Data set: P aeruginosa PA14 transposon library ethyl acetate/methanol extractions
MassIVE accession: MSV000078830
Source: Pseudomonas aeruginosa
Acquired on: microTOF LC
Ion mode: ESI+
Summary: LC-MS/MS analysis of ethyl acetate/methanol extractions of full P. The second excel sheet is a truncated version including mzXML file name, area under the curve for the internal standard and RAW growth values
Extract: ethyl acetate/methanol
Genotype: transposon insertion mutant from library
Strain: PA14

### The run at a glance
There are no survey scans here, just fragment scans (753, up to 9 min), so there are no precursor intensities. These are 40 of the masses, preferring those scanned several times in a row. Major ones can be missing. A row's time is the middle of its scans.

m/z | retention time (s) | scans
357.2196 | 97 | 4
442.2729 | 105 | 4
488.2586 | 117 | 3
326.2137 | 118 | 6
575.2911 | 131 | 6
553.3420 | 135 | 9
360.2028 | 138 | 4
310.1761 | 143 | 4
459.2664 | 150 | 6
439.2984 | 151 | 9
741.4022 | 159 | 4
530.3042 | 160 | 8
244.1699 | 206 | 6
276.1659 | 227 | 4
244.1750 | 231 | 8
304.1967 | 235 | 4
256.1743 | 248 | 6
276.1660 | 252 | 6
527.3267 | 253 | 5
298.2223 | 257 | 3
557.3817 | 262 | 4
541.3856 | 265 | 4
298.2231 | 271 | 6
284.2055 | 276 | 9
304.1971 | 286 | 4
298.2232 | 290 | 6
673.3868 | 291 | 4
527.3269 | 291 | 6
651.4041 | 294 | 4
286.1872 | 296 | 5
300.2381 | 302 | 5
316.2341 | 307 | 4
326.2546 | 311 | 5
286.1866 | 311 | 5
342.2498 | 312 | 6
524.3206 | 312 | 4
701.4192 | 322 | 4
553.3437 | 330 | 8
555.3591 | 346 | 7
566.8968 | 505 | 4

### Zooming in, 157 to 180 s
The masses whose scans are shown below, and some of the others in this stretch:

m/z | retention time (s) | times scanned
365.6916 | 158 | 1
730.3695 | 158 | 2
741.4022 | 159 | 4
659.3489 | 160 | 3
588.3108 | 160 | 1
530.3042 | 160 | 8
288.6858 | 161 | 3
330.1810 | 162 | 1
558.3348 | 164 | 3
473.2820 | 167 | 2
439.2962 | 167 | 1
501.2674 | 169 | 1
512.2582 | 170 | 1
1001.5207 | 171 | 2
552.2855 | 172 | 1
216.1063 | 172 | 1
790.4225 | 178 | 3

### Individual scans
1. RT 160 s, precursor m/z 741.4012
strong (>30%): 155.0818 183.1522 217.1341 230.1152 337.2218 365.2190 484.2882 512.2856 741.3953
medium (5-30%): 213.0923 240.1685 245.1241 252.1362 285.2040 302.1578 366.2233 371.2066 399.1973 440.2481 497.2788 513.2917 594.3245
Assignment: [M+H]+ of C36H52N8O9; a weak lead is CCC(C)C(NC(=O)C1CCCN1C(=O)CNC(=O)C1CCCN1C(=O)C(N)Cc1ccccc1)C(=O)N1CCCC1C(=O)NC(CC(N)=O)C(=O)O or something close to it.
Fragment ions: 155.0818: C7H11N2O2+; 217.1341: C13H17N2O+; 741.3953: C36H53N8O9+ precursor

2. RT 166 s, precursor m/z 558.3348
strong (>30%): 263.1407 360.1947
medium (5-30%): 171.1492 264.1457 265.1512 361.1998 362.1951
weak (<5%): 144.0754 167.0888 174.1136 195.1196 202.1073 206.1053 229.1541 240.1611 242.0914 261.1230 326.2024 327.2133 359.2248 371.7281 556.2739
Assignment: Likely CC(C)C(N)C(=O)NC(C(=O)N1CCCC1C(=O)N1CCCC1C(=O)NC(Cc1ccccc1)C(=O)O)C(C)C or a close isomer (C29H43N5O6, [M+H]+). Class: Polypeptides. This scan alone may not settle the call.
Fragment ions: 171.1492: C9H19N2O+; 242.0914: C13H12N3O2+; 327.2133: C18H31O5+; 360.1947: C19H26N3O4+; 362.1951: C20H28NO5+

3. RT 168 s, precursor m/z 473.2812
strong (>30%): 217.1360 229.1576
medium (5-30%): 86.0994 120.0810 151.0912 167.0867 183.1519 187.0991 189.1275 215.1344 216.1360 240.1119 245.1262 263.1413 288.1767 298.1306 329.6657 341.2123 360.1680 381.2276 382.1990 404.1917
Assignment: Likely formula C25H36N4O5 ([M+H]+, ion C25H37N4O5+). This scan alone may not settle the call.
Fragment ions: 120.0810: C8H10N+; 167.0867: C13H11+; 189.1275: C13H17O+; 217.1360: C13H17N2O+; 229.1576: C16H21O+; 240.1119: C14H14N3O+; 341.2123: C22H29O3+; 381.2276: C22H29N4O2+ (loss of C3H8O3); 382.1990: C23H28NO4+ (loss of C2H9N3O)
Structure candidates for C25H36N4O5 [M+H]+, most likely first: CCC(C)C(NC(=O)C1CCCN1C(=O)C(Cc1ccccc1)NC(=O)C1CCCN1)C(=O)O (in silico): 0.14; other: 0.86

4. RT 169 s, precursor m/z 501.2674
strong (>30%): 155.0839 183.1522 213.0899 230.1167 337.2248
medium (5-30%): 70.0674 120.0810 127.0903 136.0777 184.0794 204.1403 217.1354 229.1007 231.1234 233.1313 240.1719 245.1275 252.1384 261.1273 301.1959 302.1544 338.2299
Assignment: Ion formula probably C21H37N6O8+. This spectrum alone may not be enough to confirm it.
Fragment ions: 120.0810: C8H10N+; 155.0839: C12H11+; 204.1403: C13H18NO+; 217.1354: C13H17N2O+; 230.1167: C14H16NO2+; 245.1275: C14H17N2O2+; 252.1384: C17H18NO+; 301.1959: C12H25N6O3+; 302.1544: C9H24N3O8+

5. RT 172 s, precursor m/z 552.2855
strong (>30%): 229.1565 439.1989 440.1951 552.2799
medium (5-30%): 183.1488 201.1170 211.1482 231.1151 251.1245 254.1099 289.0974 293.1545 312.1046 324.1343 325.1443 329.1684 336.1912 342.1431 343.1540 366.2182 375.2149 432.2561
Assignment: Likely formula C27H39N5O6 ([M+Na]+, ion C27H39N5NaO6+). This scan alone may not settle the call.
Fragment ions: 312.1046: C13H15N5NaO3+; 552.2799: C27H39N5NaO6+ precursor
Structure candidates for C27H39N5O6 [M+Na]+, most likely first: CC(C)CC(NC(=O)C1CCCN1C(=O)C(Cc1ccccc1)NC(=O)C1CCCN1C(=O)CN)C(=O)O: 0.04; CCC(C)C(NC(=O)C1CCCN1C(=O)C(Cc1ccccc1)NC(=O)C1CCCN1C(=O)CN)C(=O)O: 0.04; CCC(C)C(NC(=O)C1CCCN1C(=O)C(Cc1ccccc1)NC(=O)CNC(=O)C1CCCN1)C(=O)O (in silico): 0.04; other: 0.88

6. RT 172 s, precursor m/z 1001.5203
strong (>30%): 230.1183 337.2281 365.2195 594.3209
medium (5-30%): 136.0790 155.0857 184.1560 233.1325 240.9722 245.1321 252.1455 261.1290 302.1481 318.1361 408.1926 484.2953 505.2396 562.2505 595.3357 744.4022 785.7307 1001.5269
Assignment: Likely formula C50H68N10O12 ([M+H]+, ion C50H69N10O12+). This scan alone may not settle the call.
Fragment ions: 155.0857: C12H11+; 184.1560: C8H18N5+; 233.1325: C18H17+
Structure candidates for C50H68N10O12 [M+H]+, most likely first: CCC(C)C(NC(=O)C1CCCN1C(=O)CNC(=O)C1CCCN1C(=O)C(Cc1ccccc1)NC(=O)C1CCCN1C(=O)C(N)Cc1ccc(O)cc1)C(=O)N1CCCC1C(=O)NC(CC(N)=O)C(=O)O: 0.24; other: 0.76

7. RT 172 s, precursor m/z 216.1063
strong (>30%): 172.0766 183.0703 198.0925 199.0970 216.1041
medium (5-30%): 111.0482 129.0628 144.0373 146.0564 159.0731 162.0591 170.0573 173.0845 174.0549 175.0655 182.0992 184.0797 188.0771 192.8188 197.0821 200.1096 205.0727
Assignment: Reads as calcium adduct ion (CaC12H18N+). This scan alone may not settle the call.

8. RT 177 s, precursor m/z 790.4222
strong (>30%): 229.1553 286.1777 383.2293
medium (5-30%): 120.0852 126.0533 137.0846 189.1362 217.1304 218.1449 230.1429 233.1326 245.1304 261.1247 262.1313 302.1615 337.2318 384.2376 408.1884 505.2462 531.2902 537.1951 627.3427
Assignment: Likely formula C41H55N7O9 ([M+H]+, ion C41H56N7O9+). This scan alone may not settle the call.
Fragment ions: 217.1304: C8H17N4O3+; 229.1553: C11H21N2O3+; 233.1326: C18H17+; 537.1951: C27H29N4O8+
Structure candidates for C41H55N7O9 [M+H]+, most likely first: CCC(C)C(NC(=O)C1CCCN1C(=O)CNC(=O)C1CCCN1C(=O)C(Cc1ccccc1)NC(=O)C1CCCN1C(=O)C(N)Cc1ccc(O)cc1)C(=O)O: 0.44; other: 0.56

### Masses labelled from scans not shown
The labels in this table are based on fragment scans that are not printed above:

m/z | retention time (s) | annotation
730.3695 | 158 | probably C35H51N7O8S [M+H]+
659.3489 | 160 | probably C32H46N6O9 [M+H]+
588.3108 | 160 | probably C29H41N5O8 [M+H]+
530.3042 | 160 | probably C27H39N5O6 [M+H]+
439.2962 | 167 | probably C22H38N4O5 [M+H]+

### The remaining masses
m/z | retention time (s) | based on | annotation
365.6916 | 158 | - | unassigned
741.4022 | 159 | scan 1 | tentatively CCC(C)C(NC(=O)C1CCCN1C(=O)CNC(=O)C1CCCN1C(=O)C(N)Cc1ccccc1)C(=O)N1CCCC1C(=O)NC(CC(N)=O)C(=O)O or an isomer, C36H52N8O9 [M+H]+
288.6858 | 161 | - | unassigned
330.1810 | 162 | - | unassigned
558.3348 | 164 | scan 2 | likely CC(C)C(N)C(=O)NC(C(=O)N1CCCC1C(=O)N1CCCC1C(=O)NC(Cc1ccccc1)C(=O)O)C(C)C or an isomer, C29H43N5O6 [M+H]+
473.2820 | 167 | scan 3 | probably C25H36N4O5 [M+H]+
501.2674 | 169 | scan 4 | tentatively C21H37N6O8+
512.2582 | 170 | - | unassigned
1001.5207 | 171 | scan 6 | probably C50H68N10O12 [M+H]+
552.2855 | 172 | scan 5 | probably C27H39N5O6 [M+Na]+
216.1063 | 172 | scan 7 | probably a calcium adduct ion
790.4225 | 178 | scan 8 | probably C41H55N7O9 [M+H]+